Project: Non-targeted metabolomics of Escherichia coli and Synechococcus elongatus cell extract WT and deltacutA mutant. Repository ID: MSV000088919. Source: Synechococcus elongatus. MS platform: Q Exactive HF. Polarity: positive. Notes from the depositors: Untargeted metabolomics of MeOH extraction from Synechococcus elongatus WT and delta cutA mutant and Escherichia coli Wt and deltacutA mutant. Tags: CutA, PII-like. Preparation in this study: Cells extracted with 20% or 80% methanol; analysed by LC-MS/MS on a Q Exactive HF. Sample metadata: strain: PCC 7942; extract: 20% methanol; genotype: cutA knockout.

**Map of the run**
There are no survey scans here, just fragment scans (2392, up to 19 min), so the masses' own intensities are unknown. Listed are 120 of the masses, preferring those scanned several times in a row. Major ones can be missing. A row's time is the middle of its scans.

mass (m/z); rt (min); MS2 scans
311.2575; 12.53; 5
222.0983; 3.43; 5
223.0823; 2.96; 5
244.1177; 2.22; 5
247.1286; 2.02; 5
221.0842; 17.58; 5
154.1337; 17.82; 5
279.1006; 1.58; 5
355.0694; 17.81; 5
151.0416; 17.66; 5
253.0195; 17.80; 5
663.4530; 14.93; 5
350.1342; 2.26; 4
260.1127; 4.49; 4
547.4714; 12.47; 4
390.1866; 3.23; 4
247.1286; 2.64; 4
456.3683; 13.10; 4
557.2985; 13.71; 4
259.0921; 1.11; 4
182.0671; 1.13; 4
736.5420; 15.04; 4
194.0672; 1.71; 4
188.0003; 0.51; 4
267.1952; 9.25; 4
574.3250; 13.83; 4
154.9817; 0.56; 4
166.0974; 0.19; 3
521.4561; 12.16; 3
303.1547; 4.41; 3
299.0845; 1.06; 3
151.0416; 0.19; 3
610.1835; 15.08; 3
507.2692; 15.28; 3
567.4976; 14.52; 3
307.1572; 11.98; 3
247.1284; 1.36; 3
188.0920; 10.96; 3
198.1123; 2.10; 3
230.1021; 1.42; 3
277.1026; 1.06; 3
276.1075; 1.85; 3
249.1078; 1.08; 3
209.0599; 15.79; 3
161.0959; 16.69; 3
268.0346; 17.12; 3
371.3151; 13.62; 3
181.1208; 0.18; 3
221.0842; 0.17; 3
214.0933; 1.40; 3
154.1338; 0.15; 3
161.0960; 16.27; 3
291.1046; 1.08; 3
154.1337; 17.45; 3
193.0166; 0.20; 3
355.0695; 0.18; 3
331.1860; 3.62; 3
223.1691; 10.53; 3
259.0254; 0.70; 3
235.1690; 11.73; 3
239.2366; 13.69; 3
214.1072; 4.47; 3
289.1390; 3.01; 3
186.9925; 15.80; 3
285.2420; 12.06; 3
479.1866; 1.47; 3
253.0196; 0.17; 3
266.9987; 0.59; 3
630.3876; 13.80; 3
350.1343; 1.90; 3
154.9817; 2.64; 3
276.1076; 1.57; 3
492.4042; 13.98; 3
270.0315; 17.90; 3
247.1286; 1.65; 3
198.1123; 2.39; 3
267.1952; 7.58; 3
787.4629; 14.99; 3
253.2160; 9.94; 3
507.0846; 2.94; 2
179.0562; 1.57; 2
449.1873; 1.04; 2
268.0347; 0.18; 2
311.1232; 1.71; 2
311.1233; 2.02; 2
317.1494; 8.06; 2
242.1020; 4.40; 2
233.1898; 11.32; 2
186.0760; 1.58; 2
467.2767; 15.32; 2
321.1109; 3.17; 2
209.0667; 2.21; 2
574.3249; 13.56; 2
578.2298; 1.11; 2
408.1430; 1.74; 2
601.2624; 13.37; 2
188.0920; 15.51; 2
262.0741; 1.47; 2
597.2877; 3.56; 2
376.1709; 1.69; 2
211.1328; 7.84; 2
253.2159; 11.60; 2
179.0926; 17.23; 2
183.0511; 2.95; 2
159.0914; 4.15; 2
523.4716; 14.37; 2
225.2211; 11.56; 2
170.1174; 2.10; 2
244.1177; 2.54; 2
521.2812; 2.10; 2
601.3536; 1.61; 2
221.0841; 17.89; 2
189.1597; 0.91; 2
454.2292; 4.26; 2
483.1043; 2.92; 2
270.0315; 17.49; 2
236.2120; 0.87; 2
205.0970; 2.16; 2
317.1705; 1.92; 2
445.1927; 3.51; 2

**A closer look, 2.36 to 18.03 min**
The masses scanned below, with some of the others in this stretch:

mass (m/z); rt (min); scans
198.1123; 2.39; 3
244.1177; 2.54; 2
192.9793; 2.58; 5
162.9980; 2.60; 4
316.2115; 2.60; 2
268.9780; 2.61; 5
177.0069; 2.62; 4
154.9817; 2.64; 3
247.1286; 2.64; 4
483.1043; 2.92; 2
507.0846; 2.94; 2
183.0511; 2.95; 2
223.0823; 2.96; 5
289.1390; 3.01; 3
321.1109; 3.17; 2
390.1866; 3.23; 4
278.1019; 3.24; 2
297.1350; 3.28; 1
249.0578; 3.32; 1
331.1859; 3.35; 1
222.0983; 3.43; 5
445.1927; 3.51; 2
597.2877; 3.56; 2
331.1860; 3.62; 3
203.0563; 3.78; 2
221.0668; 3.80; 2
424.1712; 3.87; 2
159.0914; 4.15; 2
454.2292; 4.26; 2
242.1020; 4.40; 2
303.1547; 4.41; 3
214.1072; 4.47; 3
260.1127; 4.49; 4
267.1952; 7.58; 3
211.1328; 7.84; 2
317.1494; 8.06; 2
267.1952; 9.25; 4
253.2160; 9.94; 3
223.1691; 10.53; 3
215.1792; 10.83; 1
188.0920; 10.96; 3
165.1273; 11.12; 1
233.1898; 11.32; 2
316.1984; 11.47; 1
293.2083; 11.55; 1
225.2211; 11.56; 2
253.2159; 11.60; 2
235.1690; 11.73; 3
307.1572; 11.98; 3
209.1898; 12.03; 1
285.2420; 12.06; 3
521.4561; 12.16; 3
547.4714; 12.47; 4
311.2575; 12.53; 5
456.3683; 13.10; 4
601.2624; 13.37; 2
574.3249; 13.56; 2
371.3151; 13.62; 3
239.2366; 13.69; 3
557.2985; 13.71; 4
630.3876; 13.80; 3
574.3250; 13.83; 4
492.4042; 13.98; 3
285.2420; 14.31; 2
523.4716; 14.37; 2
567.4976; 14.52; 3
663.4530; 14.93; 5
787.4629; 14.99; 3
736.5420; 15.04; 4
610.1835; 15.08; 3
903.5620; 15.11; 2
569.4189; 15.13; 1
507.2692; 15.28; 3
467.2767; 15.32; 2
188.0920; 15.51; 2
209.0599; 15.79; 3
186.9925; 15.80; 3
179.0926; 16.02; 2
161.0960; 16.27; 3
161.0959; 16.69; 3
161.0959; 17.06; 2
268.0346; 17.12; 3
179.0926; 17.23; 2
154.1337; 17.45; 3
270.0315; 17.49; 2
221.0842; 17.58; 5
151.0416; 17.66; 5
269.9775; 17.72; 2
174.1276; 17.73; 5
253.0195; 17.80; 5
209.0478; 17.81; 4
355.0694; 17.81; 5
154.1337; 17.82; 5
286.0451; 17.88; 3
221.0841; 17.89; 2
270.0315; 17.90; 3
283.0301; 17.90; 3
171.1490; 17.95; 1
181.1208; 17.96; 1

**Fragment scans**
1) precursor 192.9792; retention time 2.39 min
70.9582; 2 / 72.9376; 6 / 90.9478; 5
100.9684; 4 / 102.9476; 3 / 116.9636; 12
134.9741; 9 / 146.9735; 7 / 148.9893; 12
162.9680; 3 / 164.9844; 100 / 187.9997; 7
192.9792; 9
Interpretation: Reads as inorganic or metal-containing ion. Confidence 0.80.

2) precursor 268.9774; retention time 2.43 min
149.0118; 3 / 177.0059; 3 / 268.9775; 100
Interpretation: Reads as siloxane background ion. A better scan would help confirm this. Confidence 0.86.

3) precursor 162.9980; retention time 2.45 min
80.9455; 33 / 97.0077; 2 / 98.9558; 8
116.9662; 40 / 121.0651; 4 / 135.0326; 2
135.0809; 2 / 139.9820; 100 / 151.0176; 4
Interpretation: Reads as inorganic or metal-containing ion. Confidence 0.80.

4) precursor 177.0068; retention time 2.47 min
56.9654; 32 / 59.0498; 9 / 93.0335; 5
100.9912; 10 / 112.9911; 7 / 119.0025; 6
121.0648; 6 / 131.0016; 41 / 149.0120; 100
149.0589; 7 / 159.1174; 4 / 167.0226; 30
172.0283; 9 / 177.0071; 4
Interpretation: Probably not a sample metabolite as such: calcium adduct ion, CaC4H9O5+. Confidence 0.97.

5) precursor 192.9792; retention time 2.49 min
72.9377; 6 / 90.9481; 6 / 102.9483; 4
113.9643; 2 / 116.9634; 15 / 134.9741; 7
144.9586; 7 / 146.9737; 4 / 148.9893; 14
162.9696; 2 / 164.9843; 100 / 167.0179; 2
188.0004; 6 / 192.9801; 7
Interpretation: Reads as inorganic or metal-containing ion. Confidence 0.80.

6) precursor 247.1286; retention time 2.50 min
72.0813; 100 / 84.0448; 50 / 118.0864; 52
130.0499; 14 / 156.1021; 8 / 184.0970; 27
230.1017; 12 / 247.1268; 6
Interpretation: [M+H]+ of C10H18N2O5, probably gamma-glutamylvaline, CC(C)C(NC(=O)CCC(N)C(=O)O)C(=O)O. Confidence 0.71. Class: Carboxylic acids and derivatives.
Possible structures for C10H18N2O5 [M+H]+ (probability): 0.71 gamma-glutamylvaline, CC(C)C(NC(=O)CCC(N)C(=O)O)C(=O)O; 0.04 2-amino-5-[[(1S)-1-carboxybutyl]amino]-5-oxopentanoic acid, CCCC(NC(=O)CCC(N)C(=O)O)C(=O)O; 0.25 none of these
Peaks: 247.1268 C10H19N2O5+ (precursor); 230.1017 C10H16NO5+ (NH3 lost); 184.0970 C9H14NO3+ (CH5NO2 lost); 156.1021 C8H14NO2+ (C2H5NO3 lost); 130.0499 C5H8NO3+ (C5H11NO2 lost); 118.0864 C5H12NO2+ (C5H7NO3 lost); 84.0448 C4H6NO+ (C6H13NO4 lost); 72.0813 C4H10N+ valine immonium

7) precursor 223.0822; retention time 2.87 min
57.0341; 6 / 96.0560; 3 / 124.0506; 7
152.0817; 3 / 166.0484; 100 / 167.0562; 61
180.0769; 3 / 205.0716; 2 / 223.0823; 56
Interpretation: The ion is C9H11N4O3+. Confidence 1.00. Class: Pteridines and derivatives.
Peaks: 223.0823 C9H11N4O3+ (precursor); 167.0562 C6H7N4O2+ (C3H4O lost); 166.0484 C6H6N4O2+•; 124.0506 C5H6N3O+ (C4H5NO2 lost); 57.0341 C3H5O+ (C6H6N4O2 lost)

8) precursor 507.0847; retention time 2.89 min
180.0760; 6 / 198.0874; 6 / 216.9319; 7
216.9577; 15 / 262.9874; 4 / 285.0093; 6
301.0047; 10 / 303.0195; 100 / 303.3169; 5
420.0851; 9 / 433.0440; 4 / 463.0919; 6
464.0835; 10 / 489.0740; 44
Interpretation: Formula C18H17FN8O5P2 ([M+H]+), rings plus double bonds: 15. No structure assigned.
Peaks: 489.0740 C18H16FN8O4P2+ (H2O lost); 216.9577 C2H4FN2O5P2+

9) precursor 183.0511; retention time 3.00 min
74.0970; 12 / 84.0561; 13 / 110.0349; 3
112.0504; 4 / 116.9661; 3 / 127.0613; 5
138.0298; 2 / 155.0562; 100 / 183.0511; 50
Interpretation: C6H7N4O3+; most likely C6H6N4O3 as [M+H]+. No structure assigned. Confidence 0.91. Class: Pteridines and derivatives.
Possible structures for C6H6N4O3 [M+H]+ (probability): 0.07 7-hydroxy-4a,5-dihydro-1H-pteridine-2,4-dione, O=C1NC(=O)C2NC=C(O)N=C2N1; 0.06 1,4a,5,7-tetrahydropyrimido[5,4-d]pyrimidine-2,4,6-trione, O=C1NC(=O)C2NC(=O)NC=C2N1; 0.05 1,5,7,8-tetrahydropteridine-2,4,6-trione, O=C1CNc2[nH]c(=O)[nH]c(=O)c2N1; 0.04 7-hydroxy-1,5,7,8-tetrahydropteridine-2,6-dione, O=C1Nc2cnc(=O)[nH]c2NC1O; 0.04 7-hydroxy-3,5,7,8-tetrahydropteridine-4,6-dione, O=C1Nc2c(nc[nH]c2=O)NC1O; 0.74 none of these
Peaks: 183.0511 C6H7N4O3+ (precursor); 155.0562 C5H7N4O2+ (CO lost); 127.0613 C4H7N4O+ (C2O2 lost); 84.0561 C3H6N3+ (C3HNO3 lost)

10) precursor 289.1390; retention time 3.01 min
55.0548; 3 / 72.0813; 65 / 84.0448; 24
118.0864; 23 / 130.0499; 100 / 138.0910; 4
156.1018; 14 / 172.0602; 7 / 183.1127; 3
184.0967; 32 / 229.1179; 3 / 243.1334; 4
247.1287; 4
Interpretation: C12H21N2O6+; most likely C12H20N2O6 as [M+H]+. No structure assigned. Confidence 1.00. Class: Carboxylic acids and derivatives.
Possible structures for C12H20N2O6 [M+H]+ (probability): 0.22 CC(=O)NC(CCC(=O)NC(C(=O)O)C(C)C)C(=O)O (in silico); 0.78 none of these
Peaks: 184.0967 C9H14NO3+ (C3H7NO3 lost); 172.0602 C7H10NO4+ (C5H11NO2 lost); 156.1018 C8H14NO2+ (C4H7NO4 lost); 130.0499 C5H8NO3+ (C7H13NO3 lost); 118.0864 C5H12NO2+ (C7H9NO4 lost); 84.0448 C4H6NO+; 72.0813 C4H10N+

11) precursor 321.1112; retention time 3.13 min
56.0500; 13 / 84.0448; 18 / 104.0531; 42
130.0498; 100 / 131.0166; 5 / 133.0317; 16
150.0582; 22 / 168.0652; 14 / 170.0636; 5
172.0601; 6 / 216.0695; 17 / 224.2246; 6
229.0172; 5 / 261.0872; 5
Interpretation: C12H21N2O6S+; most likely C12H20N2O6S as [M+H]+. No structure assigned. Confidence 0.99. Class: Carboxylic acids and derivatives.
Possible structures for C12H20N2O6S [M+H]+ (probability): 0.22 CSCCC(NC(=O)CCC(NC(C)=O)C(=O)O)C(=O)O (in silico); 0.78 none of these
Peaks: 229.0172 C9H9O5S+; 216.0695 C9H14NO3S+ (C3H7NO3 lost); 172.0601 C7H10NO4+ (C5H11NO2S lost); 170.0636 C8H12NOS+ (C4H9NO5 lost); 168.0652 C8H10NO3+ (C4H11NO3S lost); 150.0582 C5H12NO2S+ (C7H9NO4 lost); 133.0317 C5H9O2S+ (C7H12N2O4 lost); 131.0166 C5H7O2S+ (C7H14N2O4 lost); 130.0498 C5H8NO3+ (C7H13NO3S lost); 104.0531 C4H10NS+; 84.0448 C4H6NO+; 56.0500 C3H6N+

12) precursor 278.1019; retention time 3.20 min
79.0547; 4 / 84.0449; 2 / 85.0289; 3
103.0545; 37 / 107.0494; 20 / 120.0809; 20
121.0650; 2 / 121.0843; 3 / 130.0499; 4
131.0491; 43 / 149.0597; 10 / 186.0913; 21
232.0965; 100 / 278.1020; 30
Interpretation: C14H16NO5+; most likely C14H15NO5 as [M+H]+. No structure assigned. Confidence 0.86.
Possible structures (probability): 0.17 O=C(O)C1CCC(=O)N1C(Cc1ccccc1)C(=O)O as [M+H]+ (in silico); 0.07 2-[[(1R)-1-carboxy-2-phenylethyl]amino]pentanedioic acid, O=C(O)CCC(NC(Cc1ccccc1)C(=O)O)C(=O)O as [M+H-H2O]+; 0.05 O=C(O)C1CC(=O)N(C(Cc2ccccc2)C(=O)O)C1 as [M+H]+; 0.04 CC(=CC(=O)O)C(=O)NC(Cc1ccccc1)C(=O)O as [M+H]+; 0.67 none of these
Peaks: 278.1020 C14H16NO5+ (precursor); 232.0965 C13H14NO3+ (CH2O2 lost); 186.0913 C12H12NO+ (C2H4O4 lost); 149.0597 C9H9O2+ (C5H7NO3 lost); 131.0491 C9H7O+ (C5H9NO4 lost); 120.0809 C8H10N+ (C6H6O5 lost); 107.0494 C7H7O+ (C7H9NO4 lost); 103.0545 C8H7+ (C6H9NO5 lost)

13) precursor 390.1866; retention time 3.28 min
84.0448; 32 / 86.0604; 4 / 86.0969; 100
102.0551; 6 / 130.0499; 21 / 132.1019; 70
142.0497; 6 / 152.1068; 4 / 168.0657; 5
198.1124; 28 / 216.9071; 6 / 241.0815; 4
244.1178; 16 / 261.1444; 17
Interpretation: C16H28N3O8+; most likely C16H27N3O8 as [M+H]+. No structure assigned. Confidence 1.00.
Possible structures for C16H27N3O8 [M+H]+ (probability): 0.19 CC(C)CC(NC(=O)CCC(NC(=O)CCC(N)C(=O)O)C(=O)O)C(=O)O (in silico); 0.81 none of these
Peaks: 261.1444 C11H21N2O5+ (C5H7NO3 lost); 244.1178 C11H18NO5+ (C5H10N2O3 lost); 241.0815 C10H13N2O5+ (C6H15NO3 lost); 198.1124 C10H16NO3+ (C6H12N2O5 lost); 168.0657 C8H10NO3+; 152.1068 C9H14NO+; 142.0497 C6H8NO3+; 132.1019 C6H14NO2+; 130.0499 C5H8NO3+; 102.0551 C4H8NO2+; 86.0969 C5H12N+; 86.0604 C4H8NO+; 84.0448 C4H6NO+

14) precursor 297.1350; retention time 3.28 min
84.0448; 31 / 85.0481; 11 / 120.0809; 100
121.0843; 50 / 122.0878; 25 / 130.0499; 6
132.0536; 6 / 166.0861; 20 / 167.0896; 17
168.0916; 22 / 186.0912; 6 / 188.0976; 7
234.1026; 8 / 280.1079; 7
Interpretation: Tentative formulas, best first: C16H17N4O2+ 0.61. The first would be C16H16N4O2 as [M+H]+. Assuming C16H17N4O2+: fragment formulas: 280.1079 C16H14N3O2+, 234.1026 C15H12N3+, 186.0912 C12H12NO+, 166.0861 C9H12NO2+, 120.0809 C8H10N+, 84.0448 C4H6NO+.

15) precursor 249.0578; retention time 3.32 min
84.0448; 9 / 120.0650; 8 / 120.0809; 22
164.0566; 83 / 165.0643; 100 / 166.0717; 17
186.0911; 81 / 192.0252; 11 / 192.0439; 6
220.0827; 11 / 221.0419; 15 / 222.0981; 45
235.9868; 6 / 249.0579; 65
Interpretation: No confident match or formula.

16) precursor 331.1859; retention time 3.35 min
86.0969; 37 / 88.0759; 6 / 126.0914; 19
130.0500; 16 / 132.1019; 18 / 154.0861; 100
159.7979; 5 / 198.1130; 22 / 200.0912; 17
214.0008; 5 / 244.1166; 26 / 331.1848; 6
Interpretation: C15H27N2O6+; most likely C15H26N2O6 as [M+H]+. No structure assigned. Confidence 0.99.
Peaks: 331.1848 C15H27N2O6+ (precursor); 200.0912 C9H14NO4+ (C6H13NO2 lost); 198.1130 C10H16NO3+ (C5H11NO3 lost); 154.0861 C8H12NO2+ (C7H15NO4 lost); 132.1019 C6H14NO2+ (C9H13NO4 lost); 130.0500 C5H8NO3+; 126.0914 C7H12NO+; 88.0759 C4H10NO+; 86.0969 C5H12N+

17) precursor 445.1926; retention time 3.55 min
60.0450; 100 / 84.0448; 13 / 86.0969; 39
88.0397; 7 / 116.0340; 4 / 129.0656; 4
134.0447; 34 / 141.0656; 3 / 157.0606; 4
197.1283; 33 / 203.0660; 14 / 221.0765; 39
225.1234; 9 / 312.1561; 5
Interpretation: C18H29N4O9+; most likely C18H28N4O9 as [M+H]+. No structure assigned. Confidence 0.99. Class: Polypeptides.
Possible structures for C18H28N4O9 [M+H]+ (probability): 0.17 CC(C)CC(NC(=O)C1CCC(=O)N1)C(=O)NC(CO)C(=O)NC(CC(=O)O)C(=O)O (in silico); 0.03 CCC(C)C(NC(=O)C1CCC(=O)N1)C(=O)NC(CO)C(=O)NC(CC(=O)O)C(=O)O (in silico); 0.80 none of these
Peaks: 312.1561 C14H22N3O5+ (C4H7NO4 lost); 225.1234 C11H17N2O3+; 221.0765 C7H13N2O6+; 203.0660 C7H11N2O5+; 197.1283 C10H17N2O2+; 134.0447 C4H8NO4+; 129.0656 C5H9N2O2+; 116.0340 C4H6NO3+; 88.0397 C3H6NO2+; 86.0969 C5H12N+; 84.0448 C4H6NO+; 60.0450 C2H6NO+

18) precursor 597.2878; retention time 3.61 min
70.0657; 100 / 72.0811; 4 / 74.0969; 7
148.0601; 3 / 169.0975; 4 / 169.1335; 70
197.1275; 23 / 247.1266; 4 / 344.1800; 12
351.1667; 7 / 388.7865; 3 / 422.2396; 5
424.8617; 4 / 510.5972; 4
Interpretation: C26H41N6O10+; most likely C26H40N6O10 as [M+H]+. No structure assigned. Confidence 0.95. Class: Polypeptides.
Peaks: 351.1667 C16H23N4O5+; 169.1335 C9H17N2O+; 74.0969 C4H12N+; 70.0657 C4H8N+

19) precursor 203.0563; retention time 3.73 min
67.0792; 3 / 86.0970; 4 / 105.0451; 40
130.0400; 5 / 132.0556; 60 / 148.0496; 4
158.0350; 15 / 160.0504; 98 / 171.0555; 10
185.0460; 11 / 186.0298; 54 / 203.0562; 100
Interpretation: The ion is C9H7N4O2+. Confidence 1.00.
Peaks: 203.0562 C9H7N4O2+ (precursor); 185.0460 C9H5N4O+ (H2O lost); 160.0504 C8H6N3O+ (HNCO lost); 132.0556 C7H6N3+ (C2HNO2 lost); 130.0400 C7H4N3+ (C2H3NO2 lost); 105.0451 C6H5N2+ (C3H2N2O2 lost)

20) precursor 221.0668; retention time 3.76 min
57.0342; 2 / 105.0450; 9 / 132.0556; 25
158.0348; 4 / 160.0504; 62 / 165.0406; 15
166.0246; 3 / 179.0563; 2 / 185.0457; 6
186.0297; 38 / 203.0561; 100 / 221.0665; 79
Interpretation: 6-propionylpteridine-2,4(1H,3H)-dione, C9H8N4O3, [M+H]+, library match (level 2). SMILES CCC(=O)c1cnc2[nH]c(=O)[nH]c(=O)c2n1.
Peaks: 221.0665 C9H9N4O3+ (precursor); 203.0561 C9H7N4O2+ (H2O lost); 185.0457 C9H5N4O+ (2 H2O lost); 179.0563 C7H7N4O2+ (C2H2O lost); 166.0246 C6H4N3O3+ (C3H5N lost); 165.0406 C6H5N4O2+ (C3H4O lost); 160.0504 C8H6N3O+ (CH3NO2 lost); 132.0556 C7H6N3+ (C2H3NO3 lost); 105.0450 C6H5N2+ (C3H4N2O3 lost); 57.0342 C3H5O+ (C6H4N4O2 lost)

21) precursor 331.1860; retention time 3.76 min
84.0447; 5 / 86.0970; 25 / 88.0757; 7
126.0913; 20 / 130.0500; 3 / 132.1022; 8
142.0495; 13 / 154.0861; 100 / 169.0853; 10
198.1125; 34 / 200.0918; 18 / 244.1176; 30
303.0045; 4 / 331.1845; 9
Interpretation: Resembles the [M+H]+ spectrum of gamma-Glutamylleucine (CC(C)CC(N=C(O)CCC(N)C(=O)O)C(=O)O, m/z 261.1445); the precursor differs by +C4H6O. Formula C15H26N2O6, [M+H]+. The scaffold is a hypothesis.
Peaks: 331.1845 C15H27N2O6+ (precursor); 244.1176 C11H18NO5+ (C4H9NO lost); 200.0918 C9H14NO4+ (C6H13NO2 lost); 198.1125 C10H16NO3+ (C5H11NO3 lost); 169.0853 C9H13O3+ (C6H14N2O3 lost); 154.0861 C8H12NO2+ (C7H15NO4 lost); 142.0495 C6H8NO3+ (C9H19NO3 lost); 132.1022 C6H14NO2+ (C9H13NO4 lost); 130.0500 C5H8NO3+; 126.0913 C7H12NO+; 86.0970 C5H12N+; 84.0447 C4H6NO+

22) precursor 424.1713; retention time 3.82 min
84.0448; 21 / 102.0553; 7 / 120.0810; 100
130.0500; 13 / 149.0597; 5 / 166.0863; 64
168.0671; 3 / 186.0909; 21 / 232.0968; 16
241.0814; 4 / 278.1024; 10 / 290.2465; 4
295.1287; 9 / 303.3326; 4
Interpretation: C19H26N3O8+; most likely C19H25N3O8 as [M+H]+. No structure assigned. Confidence 1.00. Class: Carboxylic acids and derivatives.
Possible structures for C19H25N3O8 [M+H]+ (probability): 0.17 NC(CCC(=O)NC(CCC(=O)NC(Cc1ccccc1)C(=O)O)C(=O)O)C(=O)O (in silico); 0.03 NC(CCC(=O)NC(CCC(=O)O)C(=O)NC(Cc1ccccc1)C(=O)O)C(=O)O (in silico); 0.80 none of these
Peaks: 295.1287 C14H19N2O5+ (C5H7NO3 lost); 278.1024 C14H16NO5+ (C5H10N2O3 lost); 232.0968 C13H14NO3+ (C6H12N2O5 lost); 186.0909 C12H12NO+; 166.0863 C9H12NO2+; 149.0597 C9H9O2+; 130.0500 C5H8NO3+; 120.0810 C8H10N+; 102.0553 C4H8NO2+; 84.0448 C4H6NO+

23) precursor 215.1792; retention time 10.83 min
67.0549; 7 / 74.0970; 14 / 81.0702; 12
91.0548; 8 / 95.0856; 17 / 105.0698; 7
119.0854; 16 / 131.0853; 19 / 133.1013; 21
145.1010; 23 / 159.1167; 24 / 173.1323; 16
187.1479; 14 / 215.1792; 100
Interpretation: Mass differences fit C2H4 to 187.1479, C3H6 to 173.1323, C4H8 to 159.1167. Fragments with one fitting formula: 173.1323 C13H17+, 159.1167 C12H15+, 145.1010 C11H13+, 133.1013 C10H13+, 131.0853 C10H11+, 119.0854 C9H11+, 105.0698 C8H9+, 95.0856 C7H11+, 81.0702 C6H9+.

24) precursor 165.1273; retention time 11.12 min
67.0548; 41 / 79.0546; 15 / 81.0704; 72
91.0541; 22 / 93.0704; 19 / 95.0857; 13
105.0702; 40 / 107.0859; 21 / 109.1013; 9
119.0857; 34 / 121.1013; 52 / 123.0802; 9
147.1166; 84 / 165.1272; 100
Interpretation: C11H17O+; most likely C11H16O as [M+H]+. No structure assigned. Confidence 0.81. Class: Organooxygen compounds.
Possible structures for C11H16O [M+H]+ (probability): 0.10 bicyclo[5.3.1]undec-7-en-2-one, O=C1CCCCC2=CCCC1C2; 0.90 none of these
Peaks: 165.1272 C11H17O+ (precursor); 147.1166 C11H15+ (H2O lost); 123.0802 C8H11O+ (C3H6 lost); 121.1013 C9H13+ (C2H4O lost); 119.0857 C9H11+ (C2H6O lost); 109.1013 C8H13+ (C3H4O lost); 107.0859 C8H11+ (C3H6O lost); 105.0702 C8H9+ (C3H8O lost); 95.0857 C7H11+ (C4H6O lost); 93.0704 C7H9+ (C4H8O lost); 91.0541 C7H7+ (C4H10O lost); 81.0704 C6H9+ (C5H8O lost); 79.0546 C6H7+ (C5H10O lost); 67.0548 C5H7+ (C6H10O lost)

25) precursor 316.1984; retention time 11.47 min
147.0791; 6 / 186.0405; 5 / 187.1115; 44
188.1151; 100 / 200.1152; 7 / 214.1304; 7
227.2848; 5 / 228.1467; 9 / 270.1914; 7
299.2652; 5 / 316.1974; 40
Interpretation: Ion formula probably C20H27O3+. What was isolated is the M+1 isotope of that ion.

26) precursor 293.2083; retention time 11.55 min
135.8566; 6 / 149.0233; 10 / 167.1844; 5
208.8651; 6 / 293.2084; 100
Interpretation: The ion is C16H30NaO3+. This ion alone may not settle the call.

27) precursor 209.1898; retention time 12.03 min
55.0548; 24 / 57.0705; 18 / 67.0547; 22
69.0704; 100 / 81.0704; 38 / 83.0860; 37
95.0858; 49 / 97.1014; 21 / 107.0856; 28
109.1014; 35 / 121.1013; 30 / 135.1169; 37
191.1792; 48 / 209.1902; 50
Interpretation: C14H25O+; most likely C14H26O2 as [M+H-H2O]+. No structure assigned. Confidence 0.89.
Peaks: 209.1902 C14H25O+ (precursor); 191.1792 C14H23+ (H2O lost); 135.1169 C10H15+ (C4H10O lost); 121.1013 C9H13+ (C5H12O lost); 109.1014 C8H13+ (C6H12O lost); 107.0856 C8H11+ (C6H14O lost); 97.1014 C7H13+ (C7H12O lost); 95.0858 C7H11+ (C7H14O lost); 83.0860 C6H11+ (C8H14O lost); 81.0704 C6H9+ (C8H16O lost); 69.0704 C5H9+ (C9H16O lost); 67.0547 C5H7+ (C9H18O lost); 57.0705 C4H9+ (C10H16O lost); 55.0548 C4H7+ (C10H18O lost)

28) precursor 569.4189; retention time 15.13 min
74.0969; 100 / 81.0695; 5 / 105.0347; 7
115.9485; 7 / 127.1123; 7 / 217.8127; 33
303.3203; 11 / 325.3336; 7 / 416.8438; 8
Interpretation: Fragments with one fitting formula: 81.0695 C6H9+, 74.0969 C4H12N+.

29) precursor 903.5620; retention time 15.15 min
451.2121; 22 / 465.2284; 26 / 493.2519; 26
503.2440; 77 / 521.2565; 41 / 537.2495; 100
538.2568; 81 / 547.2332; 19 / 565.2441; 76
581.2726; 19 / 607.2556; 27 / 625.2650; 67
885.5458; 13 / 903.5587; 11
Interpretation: [M+H]+ of C55H74N4O7; a weak lead is C=Cc1c(C)c2cc3nc(c4c5nc(cc6[nH]c(cc1[nH]2)c(C)c6CC)C(C)=C5C(=O)OC4(O)C(=O)OC)C(CCC(=O)OCC=C(C)CCCC(C)CCCC(C)CCCC(C)C)C3C or something close to it. Confidence 0.60. Class: Tetrapyrroles and derivatives.
Peaks: 903.5587 C55H75N4O7+ (precursor); 625.2650 C35H37N4O7+; 607.2556 C35H35N4O6+; 565.2441 C33H33N4O5+; 547.2332 C33H31N4O4+; 538.2568 C32H34N4O4+•; 537.2495 C32H33N4O4+; 521.2565 C34H35NO4+•; 493.2519 C37H33O+

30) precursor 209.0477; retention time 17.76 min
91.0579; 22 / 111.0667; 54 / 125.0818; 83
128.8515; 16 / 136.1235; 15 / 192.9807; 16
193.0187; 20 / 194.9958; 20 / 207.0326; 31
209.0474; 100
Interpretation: Fragments with one fitting formula: 111.0667 C4H7N4+.

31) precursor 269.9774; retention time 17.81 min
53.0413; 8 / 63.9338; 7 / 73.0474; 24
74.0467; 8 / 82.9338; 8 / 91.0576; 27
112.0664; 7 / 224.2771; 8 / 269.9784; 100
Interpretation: Reads as siloxane background ion. Confidence 0.95.

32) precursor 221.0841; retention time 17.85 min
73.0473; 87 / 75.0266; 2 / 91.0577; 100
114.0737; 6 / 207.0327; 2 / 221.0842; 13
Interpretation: Reads as metal adduct ion. Confidence 0.97.

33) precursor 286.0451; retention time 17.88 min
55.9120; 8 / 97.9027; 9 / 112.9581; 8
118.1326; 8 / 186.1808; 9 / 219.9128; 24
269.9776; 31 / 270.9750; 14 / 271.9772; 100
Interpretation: Reads as inorganic or metal-containing ion. A better scan would help confirm this. Confidence 0.78.

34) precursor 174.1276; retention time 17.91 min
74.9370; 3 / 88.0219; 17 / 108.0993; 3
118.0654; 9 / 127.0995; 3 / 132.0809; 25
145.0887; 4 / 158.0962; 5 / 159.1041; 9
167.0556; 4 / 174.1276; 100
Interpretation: [M+H]+ of C12H15N, probably 2,2,4-Trimethyl-1,2-dihydroquinoline, CC1=CC(C)(C)Nc2ccccc21. Confidence 0.83.
Possible structures for C12H15N [M+H]+ (probability): 0.83 2,2,4-Trimethyl-1,2-dihydroquinoline, CC1=CC(C)(C)Nc2ccccc21; 0.17 none of these
Peaks: 174.1276 C12H16N+ (precursor); 159.1041 C11H13N+•; 158.0962 C11H12N+ (CH4 lost); 145.0887 C10H11N+•; 132.0809 C9H10N+ (C3H6 lost); 118.0654 C8H8N+ (C4H8 lost)

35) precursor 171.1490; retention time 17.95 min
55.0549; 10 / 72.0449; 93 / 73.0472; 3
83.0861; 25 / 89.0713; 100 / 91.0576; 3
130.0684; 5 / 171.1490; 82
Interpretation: C9H19N2O+; most likely C9H18N2O as [M+H]+. No structure assigned. Confidence 0.90.
Possible structures for C9H18N2O [M+H]+ (probability): 0.28 3-Cyclohexyl-1,1-dimethylurea, CN(C)C(=O)NC1CCCCC1; 0.72 none of these
Peaks: 171.1490 C9H19N2O+ (precursor); 89.0713 C3H9N2O+ (C6H10 lost); 83.0861 C6H11+ (C3H8N2O lost); 72.0449 C3H6NO+ (C6H13N lost); 55.0549 C4H7+ (C5H12N2O lost)

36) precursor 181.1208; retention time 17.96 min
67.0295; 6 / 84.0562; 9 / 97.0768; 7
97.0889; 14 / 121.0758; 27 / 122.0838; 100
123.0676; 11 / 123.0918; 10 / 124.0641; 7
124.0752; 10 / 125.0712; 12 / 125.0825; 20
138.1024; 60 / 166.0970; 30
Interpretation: Fragments with one fitting formula: 138.1024 C7H12N3+, 125.0825 C5H9N4+, 125.0712 C6H9N2O+, 123.0918 C7H11N2+, 121.0758 C7H9N2+.

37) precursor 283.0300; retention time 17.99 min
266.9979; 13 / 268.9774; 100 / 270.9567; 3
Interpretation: Reads as inorganic or metal-containing ion. Confidence 0.80.

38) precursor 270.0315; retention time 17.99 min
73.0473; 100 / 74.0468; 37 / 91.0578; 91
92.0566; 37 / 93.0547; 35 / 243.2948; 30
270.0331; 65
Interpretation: Probably not a sample metabolite as such: aluminium adduct ion, AlC7H14NO6Cl+. A better scan would help confirm this. Confidence 0.86.

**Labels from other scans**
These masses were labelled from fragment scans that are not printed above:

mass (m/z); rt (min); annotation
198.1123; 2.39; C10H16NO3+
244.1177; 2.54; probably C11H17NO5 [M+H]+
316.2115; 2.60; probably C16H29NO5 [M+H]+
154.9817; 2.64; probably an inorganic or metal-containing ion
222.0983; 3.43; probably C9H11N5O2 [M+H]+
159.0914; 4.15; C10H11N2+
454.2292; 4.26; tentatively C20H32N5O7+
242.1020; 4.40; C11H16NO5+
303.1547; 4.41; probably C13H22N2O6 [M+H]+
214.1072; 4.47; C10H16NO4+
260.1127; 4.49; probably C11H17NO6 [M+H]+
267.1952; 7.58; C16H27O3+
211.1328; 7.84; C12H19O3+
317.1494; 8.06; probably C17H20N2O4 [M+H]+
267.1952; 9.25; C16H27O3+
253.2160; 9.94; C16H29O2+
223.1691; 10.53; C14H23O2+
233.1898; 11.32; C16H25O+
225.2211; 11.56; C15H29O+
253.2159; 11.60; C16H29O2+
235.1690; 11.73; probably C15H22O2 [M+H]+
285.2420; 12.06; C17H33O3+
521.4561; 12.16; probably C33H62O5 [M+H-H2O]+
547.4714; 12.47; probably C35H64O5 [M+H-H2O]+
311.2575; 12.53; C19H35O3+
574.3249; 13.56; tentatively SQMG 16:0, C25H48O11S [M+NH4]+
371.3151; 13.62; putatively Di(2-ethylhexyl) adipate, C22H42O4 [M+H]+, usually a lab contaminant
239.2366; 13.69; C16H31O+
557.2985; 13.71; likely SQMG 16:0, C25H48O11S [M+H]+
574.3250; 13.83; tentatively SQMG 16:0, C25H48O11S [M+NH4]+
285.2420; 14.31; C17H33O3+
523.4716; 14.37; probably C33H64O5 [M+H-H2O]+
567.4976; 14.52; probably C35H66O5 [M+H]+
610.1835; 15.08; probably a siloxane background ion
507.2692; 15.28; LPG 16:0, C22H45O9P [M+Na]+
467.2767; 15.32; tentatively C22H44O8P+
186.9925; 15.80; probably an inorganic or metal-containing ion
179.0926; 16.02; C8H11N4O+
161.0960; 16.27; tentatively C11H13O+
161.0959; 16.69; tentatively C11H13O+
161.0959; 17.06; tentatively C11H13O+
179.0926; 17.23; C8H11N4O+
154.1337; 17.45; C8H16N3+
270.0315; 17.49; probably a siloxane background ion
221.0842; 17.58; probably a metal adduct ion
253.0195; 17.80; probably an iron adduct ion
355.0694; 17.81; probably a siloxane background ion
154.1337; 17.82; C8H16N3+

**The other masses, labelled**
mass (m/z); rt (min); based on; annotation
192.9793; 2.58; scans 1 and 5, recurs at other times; probably an inorganic or metal-containing ion (perhaps background, or a peak's tail)
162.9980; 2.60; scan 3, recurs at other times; probably an inorganic or metal-containing ion (perhaps background, or a peak's tail)
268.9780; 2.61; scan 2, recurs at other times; probably a siloxane background ion (perhaps background, or a peak's tail)
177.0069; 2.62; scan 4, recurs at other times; probably a calcium adduct ion (perhaps background, or a peak's tail)
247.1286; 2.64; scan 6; likely gamma-glutamylvaline, C10H18N2O5 [M+H]+
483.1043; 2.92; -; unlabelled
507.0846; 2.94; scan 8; probably C18H17FN8O5P2 [M+H]+
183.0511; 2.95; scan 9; probably C6H6N4O3 [M+H]+
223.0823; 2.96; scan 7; C9H11N4O3+
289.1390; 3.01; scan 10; probably C12H20N2O6 [M+H]+
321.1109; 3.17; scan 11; probably C12H20N2O6S [M+H]+
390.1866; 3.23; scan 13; probably C16H27N3O8 [M+H]+
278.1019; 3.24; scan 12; probably C14H15NO5 [M+H]+
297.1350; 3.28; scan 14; unlabelled
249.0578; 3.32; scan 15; unlabelled
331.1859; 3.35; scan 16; probably C15H26N2O6 [M+H]+
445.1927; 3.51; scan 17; probably C18H28N4O9 [M+H]+
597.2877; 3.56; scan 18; probably C26H40N6O10 [M+H]+
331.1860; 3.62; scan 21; probably C15H26N2O6 [M+H]+
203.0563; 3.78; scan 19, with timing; probably [M+H-H2O]+ of the molecule that gives 221.0668 (putatively 6-propionylpteridine-2,4(1H,3H)-dione)
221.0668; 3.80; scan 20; putatively 6-propionylpteridine-2,4(1H,3H)-dione, C9H8N4O3 [M+H]+
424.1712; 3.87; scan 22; probably C19H25N3O8 [M+H]+
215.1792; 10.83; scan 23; unlabelled
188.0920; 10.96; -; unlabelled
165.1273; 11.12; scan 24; probably C11H16O [M+H]+
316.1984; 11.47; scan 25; perhaps an isotope peak of C20H27O3+
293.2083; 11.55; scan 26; probably C16H30NaO3+
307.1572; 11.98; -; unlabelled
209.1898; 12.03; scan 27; probably C14H26O2 [M+H-H2O]+
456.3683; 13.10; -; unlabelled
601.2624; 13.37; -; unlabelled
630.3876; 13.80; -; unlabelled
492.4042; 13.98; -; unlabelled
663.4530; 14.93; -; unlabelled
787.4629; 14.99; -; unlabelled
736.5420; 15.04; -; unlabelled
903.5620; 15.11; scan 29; tentatively C=Cc1c(C)c2cc3nc(c4c5nc(cc6[nH]c(cc1[nH]2)c(C)c6CC)C(C)=C5C(=O)OC4(O)C(=O)OC)C(CCC(=O)OCC=C(C)CCCC(C)CCCC(C)CCCC(C)C)C3C or an isomer, C55H74N4O7 [M+H]+
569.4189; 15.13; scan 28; unlabelled
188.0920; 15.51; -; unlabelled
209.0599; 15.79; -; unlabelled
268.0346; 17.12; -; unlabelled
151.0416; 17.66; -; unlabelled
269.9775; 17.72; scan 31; probably a siloxane background ion
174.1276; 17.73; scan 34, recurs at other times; likely 2,2,4-Trimethyl-1,2-dihydroquinoline, C12H15N [M+H]+, usually a lab contaminant (perhaps background, or a peak's tail)
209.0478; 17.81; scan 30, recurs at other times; unlabelled (perhaps background, or a peak's tail)
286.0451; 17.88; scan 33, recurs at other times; probably an inorganic or metal-containing ion (perhaps background, or a peak's tail)
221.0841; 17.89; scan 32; probably a metal adduct ion
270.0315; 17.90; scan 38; probably an aluminium adduct ion
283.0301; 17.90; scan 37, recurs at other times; probably an inorganic or metal-containing ion (perhaps background, or a peak's tail)
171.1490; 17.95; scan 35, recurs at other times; probably C9H18N2O [M+H]+ (perhaps background, or a peak's tail)
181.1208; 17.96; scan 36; unlabelled

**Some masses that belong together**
- At 3.80 min, 2 masses probably come from one molecule, putatively 6-propionylpteridine-2,4(1H,3H)-dione (C9H8N4O3): 221.0668 [M+H]+ and 203.0563 [M+H-H2O]+.